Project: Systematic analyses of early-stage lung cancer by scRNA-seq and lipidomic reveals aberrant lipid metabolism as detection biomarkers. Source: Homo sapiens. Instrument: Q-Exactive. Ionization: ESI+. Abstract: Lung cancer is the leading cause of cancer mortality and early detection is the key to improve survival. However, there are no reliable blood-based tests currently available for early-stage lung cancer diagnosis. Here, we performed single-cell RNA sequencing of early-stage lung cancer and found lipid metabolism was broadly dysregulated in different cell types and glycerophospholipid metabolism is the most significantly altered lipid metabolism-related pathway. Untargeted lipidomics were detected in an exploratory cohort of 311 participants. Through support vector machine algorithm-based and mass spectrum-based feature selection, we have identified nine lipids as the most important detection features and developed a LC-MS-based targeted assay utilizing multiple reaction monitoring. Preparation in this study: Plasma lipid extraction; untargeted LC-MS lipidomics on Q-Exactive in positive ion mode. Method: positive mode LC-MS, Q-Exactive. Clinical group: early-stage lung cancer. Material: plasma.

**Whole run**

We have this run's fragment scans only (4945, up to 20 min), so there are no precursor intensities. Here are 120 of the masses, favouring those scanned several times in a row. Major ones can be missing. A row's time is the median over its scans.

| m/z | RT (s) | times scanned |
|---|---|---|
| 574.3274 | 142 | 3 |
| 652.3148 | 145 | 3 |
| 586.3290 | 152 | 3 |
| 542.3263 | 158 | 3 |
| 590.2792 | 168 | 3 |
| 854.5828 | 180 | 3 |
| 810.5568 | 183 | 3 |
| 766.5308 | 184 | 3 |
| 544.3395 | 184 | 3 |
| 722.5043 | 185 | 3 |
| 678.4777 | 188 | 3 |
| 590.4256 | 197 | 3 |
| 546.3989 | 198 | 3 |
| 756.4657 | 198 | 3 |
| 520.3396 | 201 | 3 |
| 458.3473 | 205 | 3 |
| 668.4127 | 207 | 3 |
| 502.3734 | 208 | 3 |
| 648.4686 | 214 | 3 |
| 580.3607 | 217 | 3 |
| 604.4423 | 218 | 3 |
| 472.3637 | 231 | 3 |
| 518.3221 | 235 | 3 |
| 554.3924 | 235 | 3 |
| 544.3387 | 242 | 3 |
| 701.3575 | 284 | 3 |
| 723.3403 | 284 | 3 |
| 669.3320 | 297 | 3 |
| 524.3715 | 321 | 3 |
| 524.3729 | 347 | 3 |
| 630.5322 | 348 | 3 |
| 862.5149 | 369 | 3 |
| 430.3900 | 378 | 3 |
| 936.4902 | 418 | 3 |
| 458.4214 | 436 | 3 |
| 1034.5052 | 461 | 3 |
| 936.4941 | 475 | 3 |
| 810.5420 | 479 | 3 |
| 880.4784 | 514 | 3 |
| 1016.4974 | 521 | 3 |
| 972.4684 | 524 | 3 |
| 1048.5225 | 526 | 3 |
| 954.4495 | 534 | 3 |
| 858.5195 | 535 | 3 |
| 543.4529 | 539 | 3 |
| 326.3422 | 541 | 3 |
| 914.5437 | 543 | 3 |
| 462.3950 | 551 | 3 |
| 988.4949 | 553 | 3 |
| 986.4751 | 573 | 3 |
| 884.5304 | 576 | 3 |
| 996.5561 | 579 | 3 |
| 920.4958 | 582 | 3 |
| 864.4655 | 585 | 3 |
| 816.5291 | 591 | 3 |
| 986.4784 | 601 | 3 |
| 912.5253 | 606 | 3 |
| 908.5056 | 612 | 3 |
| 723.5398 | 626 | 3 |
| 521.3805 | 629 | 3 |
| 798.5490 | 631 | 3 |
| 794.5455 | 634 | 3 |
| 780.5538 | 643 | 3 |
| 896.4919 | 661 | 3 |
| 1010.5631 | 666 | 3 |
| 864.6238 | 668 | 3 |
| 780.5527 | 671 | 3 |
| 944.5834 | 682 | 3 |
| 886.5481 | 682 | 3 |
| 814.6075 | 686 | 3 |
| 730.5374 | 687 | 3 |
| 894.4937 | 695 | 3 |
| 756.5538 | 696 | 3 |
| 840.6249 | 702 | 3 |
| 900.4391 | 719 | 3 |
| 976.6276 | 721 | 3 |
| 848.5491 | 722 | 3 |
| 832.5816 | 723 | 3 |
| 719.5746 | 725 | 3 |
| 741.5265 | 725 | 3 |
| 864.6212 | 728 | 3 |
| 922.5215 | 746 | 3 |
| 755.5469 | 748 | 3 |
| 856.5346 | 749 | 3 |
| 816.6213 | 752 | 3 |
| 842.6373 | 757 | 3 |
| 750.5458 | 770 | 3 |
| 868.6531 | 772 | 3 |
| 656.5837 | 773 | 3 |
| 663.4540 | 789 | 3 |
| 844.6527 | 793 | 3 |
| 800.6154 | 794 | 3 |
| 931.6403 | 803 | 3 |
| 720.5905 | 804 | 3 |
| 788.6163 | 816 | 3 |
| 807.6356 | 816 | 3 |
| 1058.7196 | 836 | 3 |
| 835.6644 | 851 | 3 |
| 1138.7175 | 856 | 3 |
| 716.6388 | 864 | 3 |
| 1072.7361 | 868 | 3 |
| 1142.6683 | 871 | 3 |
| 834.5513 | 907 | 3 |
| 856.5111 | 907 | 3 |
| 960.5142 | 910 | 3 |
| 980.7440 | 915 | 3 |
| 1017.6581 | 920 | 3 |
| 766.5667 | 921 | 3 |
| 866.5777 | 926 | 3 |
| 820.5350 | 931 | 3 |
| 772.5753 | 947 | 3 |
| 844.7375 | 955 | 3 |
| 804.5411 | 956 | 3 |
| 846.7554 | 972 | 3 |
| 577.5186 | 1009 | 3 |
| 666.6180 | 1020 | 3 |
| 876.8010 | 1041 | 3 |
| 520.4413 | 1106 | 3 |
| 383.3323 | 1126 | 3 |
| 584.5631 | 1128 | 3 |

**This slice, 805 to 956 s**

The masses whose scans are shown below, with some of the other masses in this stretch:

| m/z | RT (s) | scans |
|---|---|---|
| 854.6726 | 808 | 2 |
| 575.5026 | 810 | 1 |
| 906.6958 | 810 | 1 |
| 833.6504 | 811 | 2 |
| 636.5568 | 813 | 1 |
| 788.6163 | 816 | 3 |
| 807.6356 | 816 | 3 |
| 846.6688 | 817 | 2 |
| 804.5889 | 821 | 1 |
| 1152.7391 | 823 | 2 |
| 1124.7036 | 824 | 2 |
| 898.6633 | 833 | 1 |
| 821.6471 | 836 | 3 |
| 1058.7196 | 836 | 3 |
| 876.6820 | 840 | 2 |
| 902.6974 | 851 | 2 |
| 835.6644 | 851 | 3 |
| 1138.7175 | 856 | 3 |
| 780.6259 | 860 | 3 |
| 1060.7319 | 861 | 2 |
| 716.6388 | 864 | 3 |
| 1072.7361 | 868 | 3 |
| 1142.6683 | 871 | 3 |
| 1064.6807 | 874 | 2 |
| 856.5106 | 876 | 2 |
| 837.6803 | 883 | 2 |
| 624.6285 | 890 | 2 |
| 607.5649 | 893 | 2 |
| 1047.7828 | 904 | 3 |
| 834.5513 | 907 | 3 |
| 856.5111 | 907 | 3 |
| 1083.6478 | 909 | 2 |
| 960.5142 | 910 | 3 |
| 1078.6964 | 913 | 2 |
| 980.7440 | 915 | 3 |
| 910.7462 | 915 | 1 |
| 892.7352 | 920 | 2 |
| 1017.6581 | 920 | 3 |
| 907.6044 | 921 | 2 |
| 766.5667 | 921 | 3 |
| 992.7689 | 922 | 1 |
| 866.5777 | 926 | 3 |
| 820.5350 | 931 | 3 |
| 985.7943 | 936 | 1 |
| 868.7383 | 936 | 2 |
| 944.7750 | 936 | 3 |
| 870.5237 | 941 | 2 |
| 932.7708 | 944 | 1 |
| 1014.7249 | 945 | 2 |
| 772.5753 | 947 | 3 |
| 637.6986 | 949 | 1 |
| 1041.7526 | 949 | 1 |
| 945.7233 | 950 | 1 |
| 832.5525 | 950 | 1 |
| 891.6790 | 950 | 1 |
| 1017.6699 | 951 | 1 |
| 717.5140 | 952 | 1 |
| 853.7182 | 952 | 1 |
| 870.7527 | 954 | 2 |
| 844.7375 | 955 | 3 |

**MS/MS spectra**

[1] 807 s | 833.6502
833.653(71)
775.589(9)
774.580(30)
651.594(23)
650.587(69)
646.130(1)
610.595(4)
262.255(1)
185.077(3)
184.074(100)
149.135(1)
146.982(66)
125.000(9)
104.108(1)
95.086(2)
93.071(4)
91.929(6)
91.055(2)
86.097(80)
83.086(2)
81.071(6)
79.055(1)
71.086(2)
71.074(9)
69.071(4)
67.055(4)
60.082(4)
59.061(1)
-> Ion formula C47H91N2NaO6P+; adduct and structure open. Likely class: Sphingolipids.
Assigned peaks: m/z 69.071 C5H9+ | m/z 81.071 C6H9+ | m/z 86.097 C5H12N+ | m/z 93.071 C7H9+ | m/z 774.580 C44H82NNaO6P+ (C3H9N lost) | m/z 833.653 precursor

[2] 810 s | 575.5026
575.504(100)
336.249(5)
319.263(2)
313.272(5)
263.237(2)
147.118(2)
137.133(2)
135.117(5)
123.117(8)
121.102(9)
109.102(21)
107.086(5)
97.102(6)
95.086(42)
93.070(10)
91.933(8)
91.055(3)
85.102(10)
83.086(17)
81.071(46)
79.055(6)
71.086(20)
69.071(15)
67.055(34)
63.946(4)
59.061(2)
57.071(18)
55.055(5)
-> Ion formula C37H67O4+; adduct and structure open. Likely class: Glycerolipids.
Assigned peaks: m/z 55.055 C4H7+ | m/z 57.071 C4H9+ | m/z 67.055 C5H7+ | m/z 69.071 C5H9+ | m/z 71.086 C5H11+ | m/z 79.055 C6H7+ | m/z 81.071 C6H9+ | m/z 83.086 C6H11+ | m/z 85.102 C6H13+ | m/z 91.055 C7H7+ | m/z 93.070 C7H9+ | m/z 95.086 C7H11+ | m/z 97.102 C7H13+ | m/z 107.086 C8H11+ | m/z 109.102 C8H13+ | m/z 121.102 C9H13+ | m/z 123.117 C9H15+ | m/z 135.117 C10H15+ | m/z 137.133 C10H17+ | m/z 263.237 C18H31O+ | m/z 319.263 C21H35O2+ | m/z 575.504 precursor

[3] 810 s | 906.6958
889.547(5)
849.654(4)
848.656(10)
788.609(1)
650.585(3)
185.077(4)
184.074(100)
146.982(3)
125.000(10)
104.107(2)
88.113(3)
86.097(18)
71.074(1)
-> Ion formula probably C53H97NO8P+.
Assigned peaks: m/z 86.097 C5H12N+ | m/z 125.000 C2H6O4P+ | m/z 184.074 C5H15NO4P+ | m/z 848.656 C50H91NO7P+ (C3H6O lost)

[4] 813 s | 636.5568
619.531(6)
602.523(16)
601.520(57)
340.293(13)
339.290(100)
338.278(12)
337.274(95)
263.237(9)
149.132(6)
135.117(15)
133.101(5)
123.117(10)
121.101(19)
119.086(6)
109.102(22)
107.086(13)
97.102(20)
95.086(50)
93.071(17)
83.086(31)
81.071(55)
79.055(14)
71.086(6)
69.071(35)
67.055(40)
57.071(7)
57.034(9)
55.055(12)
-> [M+NH4]+ of DG 18:1_18:2, C39H70O5 (rule-based lipid annotation).
Assigned peaks: m/z 55.055 C4H7+ | m/z 57.034 C3H5O+ | m/z 57.071 C4H9+ | m/z 67.055 C5H7+ | m/z 69.071 C5H9+ | m/z 71.086 C5H11+ | m/z 79.055 C6H7+ | m/z 81.071 C6H9+ | m/z 83.086 C6H11+ | m/z 93.071 C7H9+ | m/z 95.086 C7H11+ | m/z 97.102 C7H13+ | m/z 107.086 C8H11+ | m/z 109.102 C8H13+ | m/z 119.086 C9H11+ | m/z 121.101 C9H13+ | m/z 123.117 C9H15+ | m/z 133.101 C10H13+ | m/z 135.117 C10H15+ | m/z 149.132 C11H17+ | m/z 263.237 C18H31O+ | m/z 337.274 C21H37O3+ | m/z 339.290 C21H39O3+ | m/z 601.520 C39H69O4+ (H2O + NH3 lost) | m/z 619.531 C39H71O5+ (NH3 lost)

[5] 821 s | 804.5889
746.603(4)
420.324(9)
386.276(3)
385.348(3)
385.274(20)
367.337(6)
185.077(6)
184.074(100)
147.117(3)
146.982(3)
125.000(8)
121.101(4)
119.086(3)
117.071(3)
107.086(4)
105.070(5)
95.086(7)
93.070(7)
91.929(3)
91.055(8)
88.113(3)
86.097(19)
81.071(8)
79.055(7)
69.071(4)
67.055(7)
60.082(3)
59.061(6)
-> Ion formula C47H83NO7P+; adduct and structure open. Likely class: Glycerophospholipids.
Assigned peaks: m/z 67.055 C5H7+ | m/z 69.071 C5H9+ | m/z 79.055 C6H7+ | m/z 81.071 C6H9+ | m/z 86.097 C5H12N+ | m/z 91.055 C7H7+ | m/z 93.070 C7H9+ | m/z 95.086 C7H11+ | m/z 105.070 C8H9+ | m/z 125.000 C2H6O4P+ | m/z 184.074 C5H15NO4P+ | m/z 367.337 C27H43+ | m/z 420.324 C22H47NO4P+

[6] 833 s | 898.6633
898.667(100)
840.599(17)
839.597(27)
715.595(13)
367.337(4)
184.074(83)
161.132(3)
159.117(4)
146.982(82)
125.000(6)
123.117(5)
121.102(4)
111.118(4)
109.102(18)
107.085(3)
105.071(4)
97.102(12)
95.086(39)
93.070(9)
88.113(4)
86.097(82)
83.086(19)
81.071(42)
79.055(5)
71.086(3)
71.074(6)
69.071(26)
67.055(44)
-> Ion formula C52H94NNaO7P+; adduct and structure open. Likely class: Glycerophospholipids. Another ion of the same compound would help confirm this.
Assigned peaks: m/z 67.055 C5H7+ | m/z 69.071 C5H9+ | m/z 79.055 C6H7+ | m/z 81.071 C6H9+ | m/z 83.086 C6H11+ | m/z 86.097 C5H12N+ | m/z 88.113 C5H14N+ | m/z 93.070 C7H9+ | m/z 95.086 C7H11+ | m/z 97.102 C7H13+ | m/z 105.071 C8H9+ | m/z 109.102 C8H13+ | m/z 111.118 C8H15+ | m/z 121.102 C9H13+ | m/z 123.117 C9H15+ | m/z 146.982 C2H5NaO4P+ | m/z 159.117 C12H15+ | m/z 839.597 C49H85NaO7P+ (C3H9N lost) | m/z 898.667 precursor

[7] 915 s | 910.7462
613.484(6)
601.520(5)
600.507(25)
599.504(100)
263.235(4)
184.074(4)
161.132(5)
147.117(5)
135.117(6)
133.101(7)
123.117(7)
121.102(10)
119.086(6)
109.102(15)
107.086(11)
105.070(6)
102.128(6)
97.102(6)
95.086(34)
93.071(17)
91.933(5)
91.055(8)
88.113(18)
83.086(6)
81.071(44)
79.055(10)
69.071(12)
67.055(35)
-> Ion formula probably C57H100NO7+.
Assigned peaks: m/z 67.055 C5H7+ | m/z 69.071 C5H9+ | m/z 79.055 C6H7+ | m/z 81.071 C6H9+ | m/z 83.086 C6H11+ | m/z 91.055 C7H7+ | m/z 93.071 C7H9+ | m/z 95.086 C7H11+ | m/z 97.102 C7H13+ | m/z 105.070 C8H9+ | m/z 107.086 C8H11+ | m/z 109.102 C8H13+ | m/z 119.086 C9H11+ | m/z 121.102 C9H13+ | m/z 123.117 C9H15+ | m/z 133.101 C10H13+ | m/z 135.117 C10H15+ | m/z 147.117 C11H15+ | m/z 161.132 C12H17+ | m/z 599.504 C39H67O4+ | m/z 601.520 C39H69O4+ | m/z 613.484 C39H65O5+

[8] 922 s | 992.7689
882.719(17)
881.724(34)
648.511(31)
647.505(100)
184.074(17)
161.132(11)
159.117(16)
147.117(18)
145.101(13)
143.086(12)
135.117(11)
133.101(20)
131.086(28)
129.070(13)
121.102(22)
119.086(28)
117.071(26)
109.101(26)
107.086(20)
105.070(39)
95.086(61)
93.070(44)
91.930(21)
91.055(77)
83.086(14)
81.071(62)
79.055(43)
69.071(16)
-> Ion formula C65H102NO6+; adduct and structure open. Likely class: Glycerolipids.
Assigned peaks: m/z 69.071 C5H9+ | m/z 79.055 C6H7+ | m/z 81.071 C6H9+ | m/z 83.086 C6H11+ | m/z 91.055 C7H7+ | m/z 93.070 C7H9+ | m/z 95.086 C7H11+ | m/z 105.070 C8H9+ | m/z 107.086 C8H11+ | m/z 109.101 C8H13+ | m/z 117.071 C9H9+ | m/z 119.086 C9H11+ | m/z 121.102 C9H13+ | m/z 129.070 C10H9+ | m/z 131.086 C10H11+ | m/z 133.101 C10H13+ | m/z 135.117 C10H15+ | m/z 143.086 C11H11+ | m/z 145.101 C11H13+ | m/z 147.117 C11H15+ | m/z 159.117 C12H15+ | m/z 161.132 C12H17+ | m/z 647.505 C43H67O4+ | m/z 648.511 C46H66NO+ | m/z 881.724 C63H93O2+ | m/z 882.719 C62H92NO2+

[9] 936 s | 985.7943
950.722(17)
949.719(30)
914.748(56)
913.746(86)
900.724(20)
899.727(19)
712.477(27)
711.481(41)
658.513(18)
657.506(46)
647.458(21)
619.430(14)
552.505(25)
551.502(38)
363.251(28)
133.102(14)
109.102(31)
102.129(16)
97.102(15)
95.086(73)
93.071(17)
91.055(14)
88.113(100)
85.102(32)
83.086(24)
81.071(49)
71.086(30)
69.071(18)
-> Ion formula C63H105N2O6+; adduct and structure open. Another ion of the same compound would help confirm this.
Assigned peaks: m/z 69.071 C5H9+ | m/z 71.086 C5H11+ | m/z 81.071 C6H9+ | m/z 83.086 C6H11+ | m/z 85.102 C6H13+ | m/z 88.113 C5H14N+ | m/z 91.055 C7H7+ | m/z 93.071 C7H9+ | m/z 95.086 C7H11+ | m/z 97.102 C7H13+ | m/z 102.129 C6H16N+ | m/z 109.102 C8H13+ | m/z 133.102 C10H13+ | m/z 363.251 C17H35N2O6+ | m/z 551.502 C35H67O4+ | m/z 657.506 C43H65N2O3+ | m/z 900.724 C62H94NO3+ | m/z 913.746 C59H97N2O5+ (C4H8O lost) | m/z 914.748 C63H96NO3+

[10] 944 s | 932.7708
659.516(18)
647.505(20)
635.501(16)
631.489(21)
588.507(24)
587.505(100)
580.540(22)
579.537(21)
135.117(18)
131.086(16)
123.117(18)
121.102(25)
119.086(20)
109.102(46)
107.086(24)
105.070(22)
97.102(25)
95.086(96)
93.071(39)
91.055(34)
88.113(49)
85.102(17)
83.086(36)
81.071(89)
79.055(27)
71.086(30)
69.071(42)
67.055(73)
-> Ion formula C60H102NO6+; adduct and structure open. Likely class: Glycerolipids.
Assigned peaks: m/z 67.055 C5H7+ | m/z 69.071 C5H9+ | m/z 71.086 C5H11+ | m/z 79.055 C6H7+ | m/z 81.071 C6H9+ | m/z 83.086 C6H11+ | m/z 85.102 C6H13+ | m/z 91.055 C7H7+ | m/z 93.071 C7H9+ | m/z 95.086 C7H11+ | m/z 97.102 C7H13+ | m/z 105.070 C8H9+ | m/z 107.086 C8H11+ | m/z 109.102 C8H13+ | m/z 119.086 C9H11+ | m/z 121.102 C9H13+ | m/z 123.117 C9H15+ | m/z 131.086 C10H11+ | m/z 135.117 C10H15+ | m/z 579.537 C37H71O4+ | m/z 587.505 C38H67O4+ | m/z 647.505 C43H67O4+

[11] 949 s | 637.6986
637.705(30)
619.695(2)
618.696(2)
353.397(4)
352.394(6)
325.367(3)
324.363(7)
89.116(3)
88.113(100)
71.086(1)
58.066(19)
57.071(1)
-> Small ions: 88.113 C5H14N+, 58.066 C3H8N+. Ranked ion formulas (unconfirmed): C42H89N2O+ 0.37. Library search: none.

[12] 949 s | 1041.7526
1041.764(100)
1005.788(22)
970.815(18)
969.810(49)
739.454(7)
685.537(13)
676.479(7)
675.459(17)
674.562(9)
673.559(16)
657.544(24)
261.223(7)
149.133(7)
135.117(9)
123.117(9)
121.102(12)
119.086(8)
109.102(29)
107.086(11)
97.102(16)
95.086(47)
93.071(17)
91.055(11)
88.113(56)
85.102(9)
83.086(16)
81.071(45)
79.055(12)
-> Small ions: 149.133 C11H17+, 123.117 C9H15+, 121.102 C9H13+, 119.086 C9H11+, 109.102 C8H13+, 107.086 C8H11+, 97.102 C7H13+, 95.086 C7H11+, 93.071 C7H9+, 91.055 C7H7+, 88.113 C5H14N+, 85.102 C6H13+, 83.086 C6H11+, 81.071 C6H9+, 79.055 C6H7+. Possible markers: 91.055 (benzyl or tropylium). No formula scored well. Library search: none.

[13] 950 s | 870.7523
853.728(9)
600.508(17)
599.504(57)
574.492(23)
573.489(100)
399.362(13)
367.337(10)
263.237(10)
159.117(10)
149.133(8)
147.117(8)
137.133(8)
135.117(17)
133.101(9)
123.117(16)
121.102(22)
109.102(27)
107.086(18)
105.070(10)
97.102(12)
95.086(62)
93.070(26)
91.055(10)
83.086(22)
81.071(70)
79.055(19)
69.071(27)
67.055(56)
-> [M+NH4]+ of TG 52:5, C55H96O6 (rule-based lipid annotation).
Assigned peaks: m/z 67.055 C5H7+ | m/z 69.071 C5H9+ | m/z 79.055 C6H7+ | m/z 81.071 C6H9+ | m/z 83.086 C6H11+ | m/z 91.055 C7H7+ | m/z 93.070 C7H9+ | m/z 95.086 C7H11+ | m/z 97.102 C7H13+ | m/z 105.070 C8H9+ | m/z 107.086 C8H11+ | m/z 109.102 C8H13+ | m/z 121.102 C9H13+ | m/z 123.117 C9H15+ | m/z 133.101 C10H13+ | m/z 135.117 C10H15+ | m/z 137.133 C10H17+ | m/z 147.117 C11H15+ | m/z 149.133 C11H17+ | m/z 159.117 C12H15+ | m/z 263.237 C18H31O+ | m/z 367.337 C27H43+ | m/z 399.362 C28H47O+ | m/z 573.489 C37H65O4+ | m/z 599.504 C39H67O4+ | m/z 853.728 C55H97O6+ (NH3 lost)

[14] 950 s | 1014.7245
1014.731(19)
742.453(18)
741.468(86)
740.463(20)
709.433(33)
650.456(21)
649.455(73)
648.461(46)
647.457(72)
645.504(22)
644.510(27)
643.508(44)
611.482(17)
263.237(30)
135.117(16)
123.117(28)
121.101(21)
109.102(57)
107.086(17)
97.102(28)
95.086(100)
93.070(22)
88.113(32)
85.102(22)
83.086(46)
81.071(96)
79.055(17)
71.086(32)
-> Small ions: 123.117 C9H15+, 109.102 C8H13+, 107.086 C8H11+, 97.102 C7H13+, 95.086 C7H11+, 93.070 C7H9+, 88.113 C5H14N+, 85.102 C6H13+, 83.086 C6H11+, 81.071 C6H9+, 79.055 C6H7+, 71.086 C5H11+. No formula scored well. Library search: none.

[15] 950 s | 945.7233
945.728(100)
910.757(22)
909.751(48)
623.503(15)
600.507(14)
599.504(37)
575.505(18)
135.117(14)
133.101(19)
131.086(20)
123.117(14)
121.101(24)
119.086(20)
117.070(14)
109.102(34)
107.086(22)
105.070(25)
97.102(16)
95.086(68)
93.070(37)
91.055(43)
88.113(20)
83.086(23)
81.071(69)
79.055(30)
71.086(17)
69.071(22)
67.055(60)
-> Ion formula probably C59H102KO6+.
Assigned peaks: m/z 67.055 C5H7+ | m/z 69.071 C5H9+ | m/z 71.086 C5H11+ | m/z 79.055 C6H7+ | m/z 81.071 C6H9+ | m/z 83.086 C6H11+ | m/z 91.055 C7H7+ | m/z 93.070 C7H9+ | m/z 95.086 C7H11+ | m/z 97.102 C7H13+ | m/z 105.070 C8H9+ | m/z 107.086 C8H11+ | m/z 109.102 C8H13+ | m/z 117.070 C9H9+ | m/z 119.086 C9H11+ | m/z 121.101 C9H13+ | m/z 123.117 C9H15+ | m/z 131.086 C10H11+ | m/z 133.101 C10H13+ | m/z 135.117 C10H15+ | m/z 575.505 C37H67O4+ | m/z 599.504 C39H67O4+ | m/z 945.728 precursor

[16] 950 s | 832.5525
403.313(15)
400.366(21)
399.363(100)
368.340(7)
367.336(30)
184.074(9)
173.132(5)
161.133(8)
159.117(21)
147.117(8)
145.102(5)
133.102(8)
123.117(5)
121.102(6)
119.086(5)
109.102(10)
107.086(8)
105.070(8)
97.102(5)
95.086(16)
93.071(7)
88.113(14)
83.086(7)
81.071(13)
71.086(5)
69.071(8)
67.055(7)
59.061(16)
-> Small ions: 145.102 C11H13+, 133.102 C10H13+, 123.117 C9H15+, 121.102 C9H13+, 109.102 C8H13+, 107.086 C8H11+, 105.070 C8H9+, 95.086 C7H11+, 93.071 C7H9+, 88.113 C5H14N+, 83.086 C6H11+, 81.071 C6H9+, 71.086 C5H11+, 69.071 C5H9+, 67.055 C5H7+, 59.061 C2H7N2+. No formula scored well. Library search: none.

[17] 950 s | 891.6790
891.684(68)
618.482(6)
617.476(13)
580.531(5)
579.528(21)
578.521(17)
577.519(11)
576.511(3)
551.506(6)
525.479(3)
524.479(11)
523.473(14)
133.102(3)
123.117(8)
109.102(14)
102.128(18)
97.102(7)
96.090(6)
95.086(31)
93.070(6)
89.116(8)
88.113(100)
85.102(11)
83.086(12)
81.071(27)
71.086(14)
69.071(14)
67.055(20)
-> Elutes with scan 13, and together they fit one molecule, C55H96O6, as [M+NH4]+ there and [M+K]+ here. That would make the ion C55H96KO6+.
Assigned peaks: m/z 67.055 C5H7+ | m/z 69.071 C5H9+ | m/z 71.086 C5H11+ | m/z 81.071 C6H9+ | m/z 83.086 C6H11+ | m/z 85.102 C6H13+ | m/z 93.070 C7H9+ | m/z 95.086 C7H11+ | m/z 97.102 C7H13+ | m/z 109.102 C8H13+ | m/z 123.117 C9H15+ | m/z 523.473 C33H63O4+ | m/z 551.506 C35H67O4+ | m/z 577.519 C37H69O4+ | m/z 579.528 C39H72K+ | m/z 891.684 precursor

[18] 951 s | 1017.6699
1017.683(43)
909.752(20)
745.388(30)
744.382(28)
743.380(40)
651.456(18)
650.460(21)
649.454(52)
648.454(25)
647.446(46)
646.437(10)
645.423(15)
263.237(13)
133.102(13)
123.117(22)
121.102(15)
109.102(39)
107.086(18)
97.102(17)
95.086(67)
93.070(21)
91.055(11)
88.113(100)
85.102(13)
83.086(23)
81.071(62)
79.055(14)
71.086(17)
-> Small ions: 123.117 C9H15+, 121.102 C9H13+, 109.102 C8H13+, 107.086 C8H11+, 97.102 C7H13+, 95.086 C7H11+, 93.070 C7H9+, 91.055 C7H7+, 88.113 C5H14N+, 85.102 C6H13+, 83.086 C6H11+, 81.071 C6H9+, 79.055 C6H7+, 71.086 C5H11+. No formula scored well. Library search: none.

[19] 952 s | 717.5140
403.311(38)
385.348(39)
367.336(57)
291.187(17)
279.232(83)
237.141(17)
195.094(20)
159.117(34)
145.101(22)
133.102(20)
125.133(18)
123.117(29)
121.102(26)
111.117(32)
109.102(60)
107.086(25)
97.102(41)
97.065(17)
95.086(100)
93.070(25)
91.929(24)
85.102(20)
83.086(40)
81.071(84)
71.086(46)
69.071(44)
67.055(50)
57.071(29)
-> Small ions: 133.102 C10H13+, 125.133 C9H17+, 121.102 C9H13+, 111.117 C8H15+, 109.102 C8H13+, 107.086 C8H11+, 97.102 C7H13+, 95.086 C7H11+, 93.070 C7H9+, 85.102 C6H13+, 83.086 C6H11+, 81.071 C6H9+, 71.086 C5H11+, 69.071 C5H9+, 67.055 C5H7+, 57.071 C4H9+. No formula scored well. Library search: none.

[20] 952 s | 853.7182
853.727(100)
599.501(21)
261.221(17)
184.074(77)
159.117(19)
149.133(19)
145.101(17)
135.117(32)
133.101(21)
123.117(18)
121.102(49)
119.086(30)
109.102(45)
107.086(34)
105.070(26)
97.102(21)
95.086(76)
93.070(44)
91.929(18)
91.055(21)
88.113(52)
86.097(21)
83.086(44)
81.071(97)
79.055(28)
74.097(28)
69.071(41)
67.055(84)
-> The ion is best explained as C50H98N2O6P+.
Assigned peaks: m/z 67.055 C5H7+ | m/z 69.071 C5H9+ | m/z 74.097 C4H12N+ | m/z 79.055 C6H7+ | m/z 81.071 C6H9+ | m/z 83.086 C6H11+ | m/z 86.097 C5H12N+ | m/z 88.113 C5H14N+ | m/z 91.055 C7H7+ | m/z 93.070 C7H9+ | m/z 95.086 C7H11+ | m/z 97.102 C7H13+ | m/z 105.070 C8H9+ | m/z 107.086 C8H11+ | m/z 109.102 C8H13+ | m/z 119.086 C9H11+ | m/z 121.102 C9H13+ | m/z 123.117 C9H15+ | m/z 133.101 C10H13+ | m/z 135.117 C10H15+ | m/z 145.101 C11H13+ | m/z 149.133 C11H17+ | m/z 159.117 C12H15+ | m/z 184.074 C5H15NO4P+ | m/z 261.221 C18H29O+ | m/z 853.727 precursor

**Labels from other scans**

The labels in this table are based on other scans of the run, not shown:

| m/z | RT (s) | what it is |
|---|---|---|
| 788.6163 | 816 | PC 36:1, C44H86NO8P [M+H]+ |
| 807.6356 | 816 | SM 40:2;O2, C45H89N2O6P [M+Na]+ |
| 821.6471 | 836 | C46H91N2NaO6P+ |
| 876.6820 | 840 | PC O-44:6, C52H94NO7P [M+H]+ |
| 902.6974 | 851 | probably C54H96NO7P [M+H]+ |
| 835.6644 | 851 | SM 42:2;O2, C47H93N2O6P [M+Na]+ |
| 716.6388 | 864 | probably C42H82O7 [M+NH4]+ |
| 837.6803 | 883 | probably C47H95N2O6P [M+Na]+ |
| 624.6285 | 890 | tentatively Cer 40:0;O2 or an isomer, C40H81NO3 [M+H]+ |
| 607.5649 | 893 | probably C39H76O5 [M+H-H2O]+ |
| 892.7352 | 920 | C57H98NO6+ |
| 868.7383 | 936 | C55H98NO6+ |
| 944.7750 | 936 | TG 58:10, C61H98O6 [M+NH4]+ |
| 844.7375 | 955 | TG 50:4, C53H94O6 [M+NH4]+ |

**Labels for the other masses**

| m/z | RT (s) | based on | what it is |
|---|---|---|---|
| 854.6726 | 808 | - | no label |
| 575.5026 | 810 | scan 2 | C37H67O4+ |
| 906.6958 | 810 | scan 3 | tentatively C53H97NO8P+ |
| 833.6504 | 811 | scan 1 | C47H91N2NaO6P+ |
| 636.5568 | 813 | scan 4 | DG 18:1_18:2, C39H70O5 [M+NH4]+ |
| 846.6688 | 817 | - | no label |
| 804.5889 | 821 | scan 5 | C47H83NO7P+ |
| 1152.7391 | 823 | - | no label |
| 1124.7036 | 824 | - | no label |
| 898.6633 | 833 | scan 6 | probably C52H94NNaO7P+ |
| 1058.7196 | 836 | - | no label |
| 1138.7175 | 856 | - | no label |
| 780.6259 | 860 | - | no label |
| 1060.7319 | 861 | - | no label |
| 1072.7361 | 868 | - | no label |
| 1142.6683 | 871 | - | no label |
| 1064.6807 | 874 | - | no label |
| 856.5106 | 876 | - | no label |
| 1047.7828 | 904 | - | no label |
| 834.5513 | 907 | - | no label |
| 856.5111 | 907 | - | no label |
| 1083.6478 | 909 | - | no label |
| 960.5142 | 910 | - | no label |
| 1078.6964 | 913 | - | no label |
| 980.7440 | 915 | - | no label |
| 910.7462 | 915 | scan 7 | tentatively C57H100NO7+ |
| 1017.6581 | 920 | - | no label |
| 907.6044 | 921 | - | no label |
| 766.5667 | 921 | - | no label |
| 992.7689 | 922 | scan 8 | C65H102NO6+ |
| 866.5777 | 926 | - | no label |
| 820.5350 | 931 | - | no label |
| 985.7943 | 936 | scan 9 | probably C63H105N2O6+ |
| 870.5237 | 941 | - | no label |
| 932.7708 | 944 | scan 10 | C60H102NO6+ |
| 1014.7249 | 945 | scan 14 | no label |
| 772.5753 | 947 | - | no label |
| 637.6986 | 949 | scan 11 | no label |
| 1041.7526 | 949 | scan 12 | no label |
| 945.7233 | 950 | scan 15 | tentatively C59H102KO6+ |
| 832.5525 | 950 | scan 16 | no label |
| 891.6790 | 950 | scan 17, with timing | probably [M+K]+ of the molecule that gives 870.7527 (TG 52:5) |
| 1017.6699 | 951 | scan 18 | no label |
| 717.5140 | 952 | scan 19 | no label |
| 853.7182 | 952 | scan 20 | C50H98N2O6P+ |
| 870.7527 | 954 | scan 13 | TG 52:5, C55H96O6 [M+NH4]+ |

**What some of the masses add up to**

- At 954 s, 2 masses probably come from one molecule, TG 52:5 (C55H96O6): 870.7527 [M+NH4]+ and 891.6790 [M+K]+.